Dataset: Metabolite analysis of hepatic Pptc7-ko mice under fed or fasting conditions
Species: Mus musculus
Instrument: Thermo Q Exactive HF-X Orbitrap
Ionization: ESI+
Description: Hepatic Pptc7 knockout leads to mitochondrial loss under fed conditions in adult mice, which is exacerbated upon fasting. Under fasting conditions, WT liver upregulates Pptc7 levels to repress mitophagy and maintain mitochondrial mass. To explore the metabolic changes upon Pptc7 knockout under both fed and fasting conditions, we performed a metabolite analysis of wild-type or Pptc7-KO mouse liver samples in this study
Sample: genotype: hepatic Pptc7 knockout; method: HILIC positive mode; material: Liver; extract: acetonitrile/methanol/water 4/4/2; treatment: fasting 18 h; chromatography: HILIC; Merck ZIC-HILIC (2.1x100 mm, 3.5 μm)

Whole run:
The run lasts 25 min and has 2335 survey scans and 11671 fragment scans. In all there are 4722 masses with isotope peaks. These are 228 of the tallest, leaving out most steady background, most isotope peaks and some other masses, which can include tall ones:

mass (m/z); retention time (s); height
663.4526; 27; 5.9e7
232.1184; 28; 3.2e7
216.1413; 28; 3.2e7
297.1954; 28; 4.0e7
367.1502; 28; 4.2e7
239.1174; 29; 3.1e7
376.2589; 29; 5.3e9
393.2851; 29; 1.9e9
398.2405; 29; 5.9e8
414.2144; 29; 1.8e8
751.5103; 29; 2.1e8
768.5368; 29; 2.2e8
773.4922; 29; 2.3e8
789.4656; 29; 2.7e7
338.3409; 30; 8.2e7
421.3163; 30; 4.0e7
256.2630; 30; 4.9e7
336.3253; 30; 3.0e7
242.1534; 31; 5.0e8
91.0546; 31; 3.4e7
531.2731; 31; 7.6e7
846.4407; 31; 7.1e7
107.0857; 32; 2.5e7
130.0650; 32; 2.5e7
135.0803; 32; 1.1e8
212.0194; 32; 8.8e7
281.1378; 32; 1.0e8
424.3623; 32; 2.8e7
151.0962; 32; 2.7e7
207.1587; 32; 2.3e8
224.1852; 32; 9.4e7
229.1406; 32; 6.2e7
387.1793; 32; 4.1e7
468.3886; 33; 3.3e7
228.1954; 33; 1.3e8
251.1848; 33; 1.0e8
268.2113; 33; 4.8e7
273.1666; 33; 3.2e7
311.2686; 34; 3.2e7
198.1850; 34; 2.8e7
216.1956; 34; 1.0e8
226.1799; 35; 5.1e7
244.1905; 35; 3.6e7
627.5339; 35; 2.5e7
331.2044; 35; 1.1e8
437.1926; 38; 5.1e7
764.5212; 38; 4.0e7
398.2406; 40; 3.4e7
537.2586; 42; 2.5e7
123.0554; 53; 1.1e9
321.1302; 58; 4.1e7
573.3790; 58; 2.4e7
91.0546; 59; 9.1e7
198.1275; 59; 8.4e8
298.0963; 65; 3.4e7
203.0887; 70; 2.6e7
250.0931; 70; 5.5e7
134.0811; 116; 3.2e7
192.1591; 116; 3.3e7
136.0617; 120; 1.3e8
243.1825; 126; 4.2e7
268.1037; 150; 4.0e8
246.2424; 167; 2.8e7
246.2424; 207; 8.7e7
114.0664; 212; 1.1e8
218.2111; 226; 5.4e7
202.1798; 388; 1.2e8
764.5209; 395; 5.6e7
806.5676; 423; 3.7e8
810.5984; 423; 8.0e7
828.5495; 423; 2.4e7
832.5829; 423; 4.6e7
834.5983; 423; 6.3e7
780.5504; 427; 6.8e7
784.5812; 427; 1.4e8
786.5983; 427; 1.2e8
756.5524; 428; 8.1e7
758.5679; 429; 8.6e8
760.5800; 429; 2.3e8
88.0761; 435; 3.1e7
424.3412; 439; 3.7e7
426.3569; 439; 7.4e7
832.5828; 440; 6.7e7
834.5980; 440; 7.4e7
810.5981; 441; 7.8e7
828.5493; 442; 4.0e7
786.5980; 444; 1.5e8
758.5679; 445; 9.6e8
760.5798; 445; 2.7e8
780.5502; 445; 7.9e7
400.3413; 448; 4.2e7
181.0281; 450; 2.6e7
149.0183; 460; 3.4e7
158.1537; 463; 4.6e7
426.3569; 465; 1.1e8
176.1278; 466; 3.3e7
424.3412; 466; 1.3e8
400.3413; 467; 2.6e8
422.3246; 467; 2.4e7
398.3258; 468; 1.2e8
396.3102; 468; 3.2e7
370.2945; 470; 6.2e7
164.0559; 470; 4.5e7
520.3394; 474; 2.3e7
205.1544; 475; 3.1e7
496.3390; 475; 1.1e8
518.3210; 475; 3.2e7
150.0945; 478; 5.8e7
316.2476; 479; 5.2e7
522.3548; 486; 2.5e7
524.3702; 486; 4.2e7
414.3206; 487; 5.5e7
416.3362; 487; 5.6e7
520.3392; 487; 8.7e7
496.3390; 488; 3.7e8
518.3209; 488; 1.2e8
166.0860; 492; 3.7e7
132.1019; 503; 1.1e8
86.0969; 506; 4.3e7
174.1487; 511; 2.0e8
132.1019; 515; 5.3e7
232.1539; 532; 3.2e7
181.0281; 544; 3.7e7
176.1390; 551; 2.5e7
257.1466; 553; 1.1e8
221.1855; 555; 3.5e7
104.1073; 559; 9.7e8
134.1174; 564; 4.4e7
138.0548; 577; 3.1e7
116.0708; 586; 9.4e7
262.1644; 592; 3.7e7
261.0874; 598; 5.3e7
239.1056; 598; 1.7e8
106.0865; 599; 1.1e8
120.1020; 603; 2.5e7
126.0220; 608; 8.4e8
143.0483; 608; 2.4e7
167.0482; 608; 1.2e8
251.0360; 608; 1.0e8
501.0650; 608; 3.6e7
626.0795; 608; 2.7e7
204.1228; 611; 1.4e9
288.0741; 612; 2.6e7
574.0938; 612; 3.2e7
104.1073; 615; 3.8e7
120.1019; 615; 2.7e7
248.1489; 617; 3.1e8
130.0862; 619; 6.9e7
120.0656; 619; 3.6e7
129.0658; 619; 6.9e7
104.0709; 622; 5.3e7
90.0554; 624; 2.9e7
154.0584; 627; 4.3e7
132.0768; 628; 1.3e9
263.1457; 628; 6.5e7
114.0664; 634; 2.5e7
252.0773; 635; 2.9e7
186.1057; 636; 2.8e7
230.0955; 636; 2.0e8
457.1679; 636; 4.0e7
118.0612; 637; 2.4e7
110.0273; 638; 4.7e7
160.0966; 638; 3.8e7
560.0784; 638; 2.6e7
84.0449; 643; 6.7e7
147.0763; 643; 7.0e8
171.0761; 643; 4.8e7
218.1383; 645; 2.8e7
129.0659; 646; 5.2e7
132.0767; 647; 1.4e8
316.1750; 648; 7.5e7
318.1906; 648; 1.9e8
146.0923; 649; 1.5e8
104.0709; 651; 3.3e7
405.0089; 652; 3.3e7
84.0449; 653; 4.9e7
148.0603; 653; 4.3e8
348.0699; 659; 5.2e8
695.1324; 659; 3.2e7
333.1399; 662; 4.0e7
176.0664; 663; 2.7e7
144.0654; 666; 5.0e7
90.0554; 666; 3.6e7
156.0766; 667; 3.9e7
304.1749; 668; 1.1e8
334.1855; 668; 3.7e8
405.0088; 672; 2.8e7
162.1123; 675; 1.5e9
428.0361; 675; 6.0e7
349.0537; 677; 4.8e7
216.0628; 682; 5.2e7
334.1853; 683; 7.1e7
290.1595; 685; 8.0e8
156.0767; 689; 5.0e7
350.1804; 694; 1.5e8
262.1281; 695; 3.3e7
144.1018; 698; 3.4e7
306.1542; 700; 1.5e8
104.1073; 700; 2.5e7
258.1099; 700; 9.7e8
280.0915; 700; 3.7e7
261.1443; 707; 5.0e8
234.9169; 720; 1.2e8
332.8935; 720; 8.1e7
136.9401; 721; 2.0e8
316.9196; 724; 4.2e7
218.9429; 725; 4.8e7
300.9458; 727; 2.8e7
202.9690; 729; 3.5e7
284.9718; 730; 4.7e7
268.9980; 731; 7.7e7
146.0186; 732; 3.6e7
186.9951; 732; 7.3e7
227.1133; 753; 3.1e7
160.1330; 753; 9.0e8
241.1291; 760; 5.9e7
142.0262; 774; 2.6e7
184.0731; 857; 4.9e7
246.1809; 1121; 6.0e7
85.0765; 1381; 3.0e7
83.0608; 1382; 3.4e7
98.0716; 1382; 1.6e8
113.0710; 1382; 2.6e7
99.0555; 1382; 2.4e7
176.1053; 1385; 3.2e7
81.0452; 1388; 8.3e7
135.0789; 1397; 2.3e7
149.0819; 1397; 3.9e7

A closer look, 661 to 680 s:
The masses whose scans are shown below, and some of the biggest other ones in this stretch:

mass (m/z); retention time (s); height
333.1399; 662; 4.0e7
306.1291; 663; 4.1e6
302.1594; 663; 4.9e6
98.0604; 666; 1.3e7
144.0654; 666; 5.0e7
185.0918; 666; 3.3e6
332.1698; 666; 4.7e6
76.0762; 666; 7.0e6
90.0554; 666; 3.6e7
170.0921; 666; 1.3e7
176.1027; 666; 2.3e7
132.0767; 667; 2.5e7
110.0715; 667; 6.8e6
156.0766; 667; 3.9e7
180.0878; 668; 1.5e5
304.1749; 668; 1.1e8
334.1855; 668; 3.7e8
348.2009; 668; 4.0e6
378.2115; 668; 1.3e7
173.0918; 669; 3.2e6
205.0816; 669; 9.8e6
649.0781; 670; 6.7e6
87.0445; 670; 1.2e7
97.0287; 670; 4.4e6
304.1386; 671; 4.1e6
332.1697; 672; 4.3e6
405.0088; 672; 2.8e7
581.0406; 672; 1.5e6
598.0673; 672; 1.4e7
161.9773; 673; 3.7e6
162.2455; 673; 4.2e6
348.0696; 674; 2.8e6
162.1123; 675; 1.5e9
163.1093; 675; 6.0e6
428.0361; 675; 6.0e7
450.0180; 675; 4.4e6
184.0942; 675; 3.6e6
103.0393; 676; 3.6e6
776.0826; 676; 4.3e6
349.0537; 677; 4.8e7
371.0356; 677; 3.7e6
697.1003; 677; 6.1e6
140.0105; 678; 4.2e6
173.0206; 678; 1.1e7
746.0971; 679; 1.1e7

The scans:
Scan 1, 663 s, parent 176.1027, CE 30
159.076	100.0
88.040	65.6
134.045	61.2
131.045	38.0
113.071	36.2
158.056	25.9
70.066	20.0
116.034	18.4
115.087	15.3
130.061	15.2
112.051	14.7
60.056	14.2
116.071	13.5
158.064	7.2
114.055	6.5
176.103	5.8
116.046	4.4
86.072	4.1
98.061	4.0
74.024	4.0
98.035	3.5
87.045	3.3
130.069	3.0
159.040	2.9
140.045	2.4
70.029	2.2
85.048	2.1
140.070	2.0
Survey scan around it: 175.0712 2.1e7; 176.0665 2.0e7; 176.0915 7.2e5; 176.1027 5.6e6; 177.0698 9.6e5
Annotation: Likely Citrulline, NC(=O)NCCCC(N)C(=O)O (C6H13N3O3, [M+H]+). This scan alone may not settle the call. The spectrum may be mixed.
Peak formulas, by exact mass:
- 176.103 = C6H14N3O3+ (precursor)
- 159.076 = C6H11N2O3+
- 131.045 = C4H7N2O3+
- 130.061 = C4H8N3O2+
- 116.071 = C5H10NO2+ (piece *CCCC(N)C(=O)O)
- 116.046 = C3H6N3O2+
- 116.034 = C4H6NO3+
- 115.087 = C5H11N2O+
- 114.055 = C5H8NO2+
- 113.071 = C5H9N2O+
- 112.051 = C4H6N3O+
- 98.061 = C5H8NO+
- 88.040 = C3H6NO2+
- 86.072 = C3H8N3+
- 70.066 = C4H8N+
Possible structures for C6H13N3O3 [M+H]+ (probability):
- 0.89 Citrulline, NC(=O)NCCCC(N)C(=O)O
- 0.11 not listed

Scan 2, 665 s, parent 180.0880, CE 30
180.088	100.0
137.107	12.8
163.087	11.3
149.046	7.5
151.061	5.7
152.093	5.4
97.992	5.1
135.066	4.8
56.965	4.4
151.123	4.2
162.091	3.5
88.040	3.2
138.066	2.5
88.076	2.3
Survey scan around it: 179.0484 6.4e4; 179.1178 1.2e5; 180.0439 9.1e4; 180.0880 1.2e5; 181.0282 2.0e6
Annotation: Ion formula probably C7H10N5O+. The call may need more than this one scan.

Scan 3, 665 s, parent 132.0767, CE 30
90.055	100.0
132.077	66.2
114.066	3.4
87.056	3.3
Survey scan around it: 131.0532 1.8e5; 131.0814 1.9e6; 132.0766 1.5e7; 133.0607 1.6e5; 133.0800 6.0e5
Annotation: Tentatively Creatine, CN(CC(=O)O)C(=N)N or a related isomer (C4H9N3O2, [M+H]+).
Peak formulas, by exact mass:
- 132.077 = C4H10N3O2+ (precursor)
- 90.055 = C3H8NO2+
Possible structures for C4H9N3O2 [M+H]+ (probability):
- 0.43 Creatine, CN(CC(=O)O)C(=N)N
- 0.57 not listed

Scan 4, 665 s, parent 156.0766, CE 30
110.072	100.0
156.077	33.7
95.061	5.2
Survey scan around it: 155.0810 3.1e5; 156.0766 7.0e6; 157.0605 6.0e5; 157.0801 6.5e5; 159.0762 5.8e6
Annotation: Tentatively histidine, NC(Cc1c[nH]cn1)C(=O)O or a related isomer (C6H9N3O2, [M+H]+).
Peak formulas, by exact mass:
- 156.077 = C6H10N3O2+ (precursor)
- 110.072 = C5H8N3+
- 95.061 = C5H7N2+
Possible structures for C6H9N3O2 [M+H]+ (probability):
- 0.47 histidine, NC(Cc1c[nH]cn1)C(=O)O
- 0.53 not listed

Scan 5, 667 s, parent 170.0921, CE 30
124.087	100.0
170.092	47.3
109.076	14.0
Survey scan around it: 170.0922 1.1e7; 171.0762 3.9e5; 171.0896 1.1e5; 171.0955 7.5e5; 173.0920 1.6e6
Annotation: Likely 1-Methyl-L-histidine, Cn1cnc(CC(N)C(=O)O)c1 (C7H11N3O2, [M+H]+).
Peak formulas, by exact mass:
- 170.092 = C7H12N3O2+ (precursor)
- 124.087 = C6H10N3+
- 109.076 = C6H9N2+
Possible structures for C7H11N3O2 [M+H]+ (probability):
- 0.75 1-Methyl-L-histidine, Cn1cnc(CC(N)C(=O)O)c1
- 0.03 2-amino-3-(2-methyl-1H-imidazol-5-yl)propanoic acid, Cc1ncc(CC(N)C(=O)O)[nH]1
- 0.22 not listed

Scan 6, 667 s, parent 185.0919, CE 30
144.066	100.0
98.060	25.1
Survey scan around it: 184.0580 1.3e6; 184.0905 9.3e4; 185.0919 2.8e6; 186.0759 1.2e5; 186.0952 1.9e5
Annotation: The ion is C8H13N2O3+.
Peak formulas, by exact mass:
- 144.066 = C6H10NO3+
- 98.060 = C5H8NO+

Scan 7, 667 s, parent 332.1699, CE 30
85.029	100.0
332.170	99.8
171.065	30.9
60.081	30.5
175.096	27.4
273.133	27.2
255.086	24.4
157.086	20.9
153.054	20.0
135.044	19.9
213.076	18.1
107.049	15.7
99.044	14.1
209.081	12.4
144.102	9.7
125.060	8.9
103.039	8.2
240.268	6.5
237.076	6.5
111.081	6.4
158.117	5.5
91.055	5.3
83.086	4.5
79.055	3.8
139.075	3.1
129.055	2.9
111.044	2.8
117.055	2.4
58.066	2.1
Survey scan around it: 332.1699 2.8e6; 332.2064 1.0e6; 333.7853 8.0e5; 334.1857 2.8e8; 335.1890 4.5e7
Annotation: Likely the lipid CAR 8:2;O3 (C15H25NO7, [M+H]+).
Peak formulas, by exact mass:
- 332.170 = C15H26NO7+ (precursor)
- 273.133 = C13H21O6+
- 255.086 = C12H15O6+
- 237.076 = C12H13O5+
- 213.076 = C10H13O5+
- 175.096 = C8H15O4+
- 171.065 = C8H11O4+
- 158.117 = C8H16NO2+
- 157.086 = C8H13O3+
- 153.054 = C8H9O3+
- 144.102 = C7H14NO2+
- 135.044 = C8H7O2+
- 125.060 = C7H9O2+
- 111.081 = C7H11O+
- 107.049 = C7H7O+
- 103.039 = C4H7O3+
- 99.044 = C5H7O2+
- 91.055 = C7H7+
- 85.029 = C4H5O2+
- 83.086 = C6H11+
- 60.081 = C3H10N+

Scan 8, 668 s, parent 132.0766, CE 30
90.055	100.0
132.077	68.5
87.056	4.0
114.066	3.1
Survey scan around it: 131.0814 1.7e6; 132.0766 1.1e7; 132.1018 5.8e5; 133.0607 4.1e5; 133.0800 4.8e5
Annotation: Tentatively Creatine, CN(CC(=O)O)C(=N)N or a related isomer (C4H9N3O2, [M+H]+).
Peak formulas, by exact mass:
- 132.077 = C4H10N3O2+ (precursor)
- 90.055 = C3H8NO2+
Possible structures for C4H9N3O2 [M+H]+ (probability):
- 0.43 Creatine, CN(CC(=O)O)C(=N)N
- 0.57 not listed

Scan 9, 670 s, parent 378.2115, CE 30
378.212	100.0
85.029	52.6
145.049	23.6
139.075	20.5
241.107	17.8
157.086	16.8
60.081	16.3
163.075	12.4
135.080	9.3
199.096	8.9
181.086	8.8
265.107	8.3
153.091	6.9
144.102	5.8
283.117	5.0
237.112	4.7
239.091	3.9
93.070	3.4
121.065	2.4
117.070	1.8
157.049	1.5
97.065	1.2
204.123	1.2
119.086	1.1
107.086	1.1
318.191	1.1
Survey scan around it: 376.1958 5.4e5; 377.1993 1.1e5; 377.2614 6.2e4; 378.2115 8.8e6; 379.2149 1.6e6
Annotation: Tentatively the lipid CAR 10:1;O4 (C17H31NO8, [M+H]+).
Peak formulas, by exact mass:
- 378.212 = C17H32NO8+ (precursor)
- 283.117 = C14H19O6+
- 265.107 = C14H17O5+
- 199.096 = C10H15O4+
- 181.086 = C10H13O3+
- 163.075 = C10H11O2+
- 157.086 = C8H13O3+
- 153.091 = C9H13O2+
- 145.049 = C6H9O4+
- 144.102 = C7H14NO2+
- 139.075 = C8H11O2+
- 135.080 = C9H11O+
- 121.065 = C8H9O+
- 93.070 = C7H9+
- 85.029 = C4H5O2+
- 60.081 = C3H10N+

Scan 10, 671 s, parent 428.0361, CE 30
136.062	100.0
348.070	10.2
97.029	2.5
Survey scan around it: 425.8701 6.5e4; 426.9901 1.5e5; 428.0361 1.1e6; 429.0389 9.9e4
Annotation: Tentatively Adenosine 5'-diphosphate, Nc1ncnc2c1ncn2C1OC(COP(=O)(O)OP(=O)(O)O)C(O)C1O (C10H15N5O10P2, [M+H]+). Class: Purine nucleotides.
Peak formulas, by exact mass:
- 348.070 = C10H15N5O7P+
- 136.062 = C5H6N5+
Possible structures for C10H15N5O10P2 [M+H]+ (probability):
- 0.69 Adenosine 5'-diphosphate, Nc1ncnc2c1ncn2C1OC(COP(=O)(O)OP(=O)(O)O)C(O)C1O
- 0.05 Adenosine 3',5'-diphosphate, Nc1ncnc2c1ncn2C1OC(COP(=O)(O)O)C(OP(=O)(O)O)C1O
- 0.26 not listed

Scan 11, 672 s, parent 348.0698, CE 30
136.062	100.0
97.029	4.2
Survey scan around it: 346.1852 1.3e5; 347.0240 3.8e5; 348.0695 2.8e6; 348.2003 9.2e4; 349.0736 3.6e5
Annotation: Tentatively adenosine 5'-monophosphate, Nc1ncnc2c1ncn2C1OC(COP(=O)(O)O)C(O)C1O or a related isomer (C10H14N5O7P, [M+H]+).
Peak formulas, by exact mass:
- 136.062 = C5H6N5+
- 97.029 = C5H5O2+
Possible structures for C10H14N5O7P [M+H]+ (probability):
- 0.44 adenosine 5'-monophosphate, Nc1ncnc2c1ncn2C1OC(COP(=O)(O)O)C(O)C1O
- 0.07 2'-Adenylic acid, Nc1ncnc2c1ncn2C1OC(CO)C(O)C1OP(=O)(O)O
- 0.04 3'-AMP, Nc1ncnc2c1ncn2C1OC(CO)C(OP(=O)(O)O)C1O
- 0.03 Alpha-adenosine monophosphate, Nc1ncnc2ncn(C3OC(COP(=O)(O)O)C(O)C3O)c12
- 0.42 not listed

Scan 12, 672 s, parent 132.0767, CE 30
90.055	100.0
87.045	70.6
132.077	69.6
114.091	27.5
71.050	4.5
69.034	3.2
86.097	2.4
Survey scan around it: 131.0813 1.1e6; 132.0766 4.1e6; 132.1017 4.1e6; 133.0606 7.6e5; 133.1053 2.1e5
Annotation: Likely Creatine, CN(CC(=O)O)C(=N)N (C4H9N3O2, [M+H]+). The spectrum may be mixed.
Peak formulas, by exact mass:
- 132.077 = C4H10N3O2+ (precursor)
- 90.055 = C3H8NO2+
Possible structures for C4H9N3O2 [M+H]+ (probability):
- 0.78 Creatine, CN(CC(=O)O)C(=N)N
- 0.22 not listed

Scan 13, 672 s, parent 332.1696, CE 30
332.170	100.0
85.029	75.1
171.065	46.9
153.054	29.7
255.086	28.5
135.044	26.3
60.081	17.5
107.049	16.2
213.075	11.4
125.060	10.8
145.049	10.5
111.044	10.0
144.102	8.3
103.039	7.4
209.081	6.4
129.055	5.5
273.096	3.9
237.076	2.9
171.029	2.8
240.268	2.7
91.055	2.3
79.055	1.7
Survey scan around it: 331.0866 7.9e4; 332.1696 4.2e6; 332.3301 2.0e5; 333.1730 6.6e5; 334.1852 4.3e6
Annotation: Likely the lipid CAR 8:2;O3 (C15H25NO7, [M+H]+).
Peak formulas, by exact mass:
- 332.170 = C15H26NO7+ (precursor)
- 273.096 = C12H17O7+
- 255.086 = C12H15O6+
- 213.075 = C10H13O5+
- 171.065 = C8H11O4+
- 153.054 = C8H9O3+
- 145.049 = C6H9O4+
- 144.102 = C7H14NO2+
- 135.044 = C8H7O2+
- 129.055 = C6H9O3+
- 125.060 = C7H9O2+
- 111.044 = C6H7O2+
- 107.049 = C7H7O+
- 103.039 = C4H7O3+
- 85.029 = C4H5O2+
- 60.081 = C3H10N+

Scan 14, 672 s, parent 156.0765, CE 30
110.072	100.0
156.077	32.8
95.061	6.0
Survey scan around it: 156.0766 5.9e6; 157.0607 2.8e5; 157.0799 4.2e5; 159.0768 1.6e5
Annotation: Tentatively histidine, NC(Cc1c[nH]cn1)C(=O)O or a related isomer (C6H9N3O2, [M+H]+).
Peak formulas, by exact mass:
- 156.077 = C6H10N3O2+ (precursor)
- 110.072 = C5H8N3+
- 95.061 = C5H7N2+
Possible structures for C6H9N3O2 [M+H]+ (probability):
- 0.47 histidine, NC(Cc1c[nH]cn1)C(=O)O
- 0.53 not listed

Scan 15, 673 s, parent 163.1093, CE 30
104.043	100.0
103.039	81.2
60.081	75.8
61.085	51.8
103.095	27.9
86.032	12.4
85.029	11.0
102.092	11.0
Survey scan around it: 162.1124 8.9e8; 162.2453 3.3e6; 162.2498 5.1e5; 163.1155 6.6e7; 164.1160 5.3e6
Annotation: Small ions: 103.039 C4H7O3+, 102.092 C5H12NO+. The spectrum may be mixed.

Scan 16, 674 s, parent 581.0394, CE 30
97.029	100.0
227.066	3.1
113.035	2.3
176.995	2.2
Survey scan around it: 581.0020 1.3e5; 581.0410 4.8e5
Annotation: Likely Uridine 5'-diphosphoglucuronic acid, O=C(O)C1OC(OP(=O)(O)OP(=O)(O)OCC2OC(n3ccc(=O)[nH]c3=O)C(O)C2O)C(O)C(O)C1O or a close isomer (C15H22N2O18P2, [M+H]+).
Peak formulas, by exact mass:
- 97.029 = C5H5O2+

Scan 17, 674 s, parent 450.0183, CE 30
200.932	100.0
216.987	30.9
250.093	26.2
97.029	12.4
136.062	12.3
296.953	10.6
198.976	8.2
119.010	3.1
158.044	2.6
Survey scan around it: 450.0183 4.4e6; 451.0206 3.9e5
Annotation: Appears at about the same time as scan 10, and the two masses fit one molecule, C10H15N5O10P2, as [M+H]+ there and [M+Na]+ here. [M+Na]+ of Adenosine 5'-diphosphate (C10H15N5O10P2); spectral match. Nc1ncnc2c1ncn2C1OC(COP(=O)(O)OP(=O)(O)O)C(O)C1O.
Peak formulas, by exact mass:
- 216.987 = C5H7NaO6P+
- 198.976 = C5H5NaO5P+
- 136.062 = C5H6N5+ protonated adenine
- 119.010 = C5H4NaO2+
- 97.029 = C5H5O2+

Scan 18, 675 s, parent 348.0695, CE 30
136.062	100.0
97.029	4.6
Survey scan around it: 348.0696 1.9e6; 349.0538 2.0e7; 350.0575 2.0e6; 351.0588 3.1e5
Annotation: Tentatively adenosine 5'-monophosphate, Nc1ncnc2c1ncn2C1OC(COP(=O)(O)O)C(O)C1O or a related isomer (C10H14N5O7P, [M+H]+).
Peak formulas, by exact mass:
- 136.062 = C5H6N5+
- 97.029 = C5H5O2+
Possible structures for C10H14N5O7P [M+H]+ (probability):
- 0.44 adenosine 5'-monophosphate, Nc1ncnc2c1ncn2C1OC(COP(=O)(O)O)C(O)C1O
- 0.08 2'-Adenylic acid, Nc1ncnc2c1ncn2C1OC(CO)C(O)C1OP(=O)(O)O
- 0.05 3'-AMP, Nc1ncnc2c1ncn2C1OC(CO)C(OP(=O)(O)O)C1O
- 0.04 Alpha-adenosine monophosphate, Nc1ncnc2ncn(C3OC(COP(=O)(O)O)C(O)C3O)c12
- 0.39 not listed

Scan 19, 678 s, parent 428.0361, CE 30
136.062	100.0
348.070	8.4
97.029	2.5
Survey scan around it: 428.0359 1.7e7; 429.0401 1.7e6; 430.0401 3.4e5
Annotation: Comes out with scan 17, and the two masses fit one molecule, C10H15N5O10P2, as [M+Na]+ there and [M+H]+ here. Tentatively Adenosine 5'-diphosphate, Nc1ncnc2c1ncn2C1OC(COP(=O)(O)OP(=O)(O)O)C(O)C1O (C10H15N5O10P2, [M+H]+). Class: Purine nucleotides.
Peak formulas, by exact mass:
- 348.070 = C10H15N5O7P+
- 136.062 = C5H6N5+
Possible structures for C10H15N5O10P2 [M+H]+ (probability):
- 0.69 Adenosine 5'-diphosphate, Nc1ncnc2c1ncn2C1OC(COP(=O)(O)OP(=O)(O)O)C(O)C1O
- 0.05 Adenosine 3',5'-diphosphate, Nc1ncnc2c1ncn2C1OC(COP(=O)(O)O)C(OP(=O)(O)O)C1O
- 0.26 not listed

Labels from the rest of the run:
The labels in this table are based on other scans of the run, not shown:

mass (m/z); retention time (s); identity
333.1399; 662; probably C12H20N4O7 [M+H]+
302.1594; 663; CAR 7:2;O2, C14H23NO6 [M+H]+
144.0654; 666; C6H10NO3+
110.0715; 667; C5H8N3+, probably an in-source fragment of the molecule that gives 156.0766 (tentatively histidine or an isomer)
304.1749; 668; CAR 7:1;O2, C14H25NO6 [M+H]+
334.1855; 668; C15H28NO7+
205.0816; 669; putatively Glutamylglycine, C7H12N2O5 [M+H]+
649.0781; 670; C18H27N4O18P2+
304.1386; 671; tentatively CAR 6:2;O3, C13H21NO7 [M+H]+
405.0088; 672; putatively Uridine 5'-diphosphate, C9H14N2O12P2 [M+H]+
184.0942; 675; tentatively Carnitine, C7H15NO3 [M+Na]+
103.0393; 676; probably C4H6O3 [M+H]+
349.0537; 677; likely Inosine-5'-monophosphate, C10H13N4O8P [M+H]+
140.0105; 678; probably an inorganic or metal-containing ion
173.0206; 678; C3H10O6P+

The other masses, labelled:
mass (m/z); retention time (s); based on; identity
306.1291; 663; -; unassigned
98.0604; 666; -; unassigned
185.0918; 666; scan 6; C8H13N2O3+
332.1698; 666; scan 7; likely CAR 8:2;O3, C15H25NO7 [M+H]+
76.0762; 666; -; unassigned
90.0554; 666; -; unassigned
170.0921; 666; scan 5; likely 1-Methyl-L-histidine, C7H11N3O2 [M+H]+
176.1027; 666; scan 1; likely Citrulline, C6H13N3O3 [M+H]+ (the spectrum may be mixed)
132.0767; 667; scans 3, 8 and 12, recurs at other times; likely Creatine, C4H9N3O2 [M+H]+ (the spectrum may be mixed) (perhaps background, or a peak's tail)
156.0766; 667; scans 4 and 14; tentatively histidine or an isomer, C6H9N3O2 [M+H]+
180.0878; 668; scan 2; tentatively C7H10N5O+
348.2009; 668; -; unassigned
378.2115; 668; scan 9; tentatively CAR 10:1;O4, C17H31NO8 [M+H]+
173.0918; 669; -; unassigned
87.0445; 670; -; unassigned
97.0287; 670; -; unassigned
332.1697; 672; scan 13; likely CAR 8:2;O3, C15H25NO7 [M+H]+
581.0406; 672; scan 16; likely Uridine 5'-diphosphoglucuronic acid or an isomer, C15H22N2O18P2 [M+H]+
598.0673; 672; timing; probably [M+NH4]+ of the molecule that gives 581.0406 (likely Uridine 5'-diphosphoglucuronic acid or an isomer)
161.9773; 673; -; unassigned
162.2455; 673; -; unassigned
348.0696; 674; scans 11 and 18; tentatively adenosine 5'-monophosphate or an isomer, C10H14N5O7P [M+H]+
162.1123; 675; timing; probably [M+H]+ of the molecule that gives 184.0942 (tentatively Carnitine)
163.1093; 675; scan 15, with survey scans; probably an isotope peak of 162.1123
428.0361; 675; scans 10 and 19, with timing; probably [M+H]+ of the molecule that gives 450.0180 (putatively Adenosine 5'-diphosphate)
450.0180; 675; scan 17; putatively Adenosine 5'-diphosphate, C10H15N5O10P2 [M+Na]+
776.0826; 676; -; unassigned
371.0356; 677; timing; probably [M+Na]+ of the molecule that gives 349.0537 (likely Inosine-5'-monophosphate)
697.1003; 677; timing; probably [2M+H]+ of the molecule that gives 349.0537 (likely Inosine-5'-monophosphate)
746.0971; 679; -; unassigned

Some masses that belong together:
- At 667 s, 2 masses probably come from one molecule, tentatively histidine or an isomer (C6H9N3O2): 156.0766 [M+H]+ and 110.0715 fragment.
- At 672 s, 2 masses probably come from one molecule, likely Uridine 5'-diphosphoglucuronic acid or an isomer (C15H22N2O18P2): 581.0406 [M+H]+ and 598.0673 [M+NH4]+.
- At 675 s, 2 masses probably come from one molecule, putatively Adenosine 5'-diphosphate (C10H15N5O10P2): 450.0180 [M+Na]+ and 428.0361 [M+H]+.
- At 675 s, 2 masses probably come from one molecule, tentatively Carnitine (C7H15NO3): 184.0942 [M+Na]+ and 162.1123 [M+H]+.
- At 677 s, 3 masses probably come from one molecule, likely Inosine-5'-monophosphate (C10H13N4O8P): 349.0537 [M+H]+, 371.0356 [M+Na]+ and 697.1003 [2M+H]+.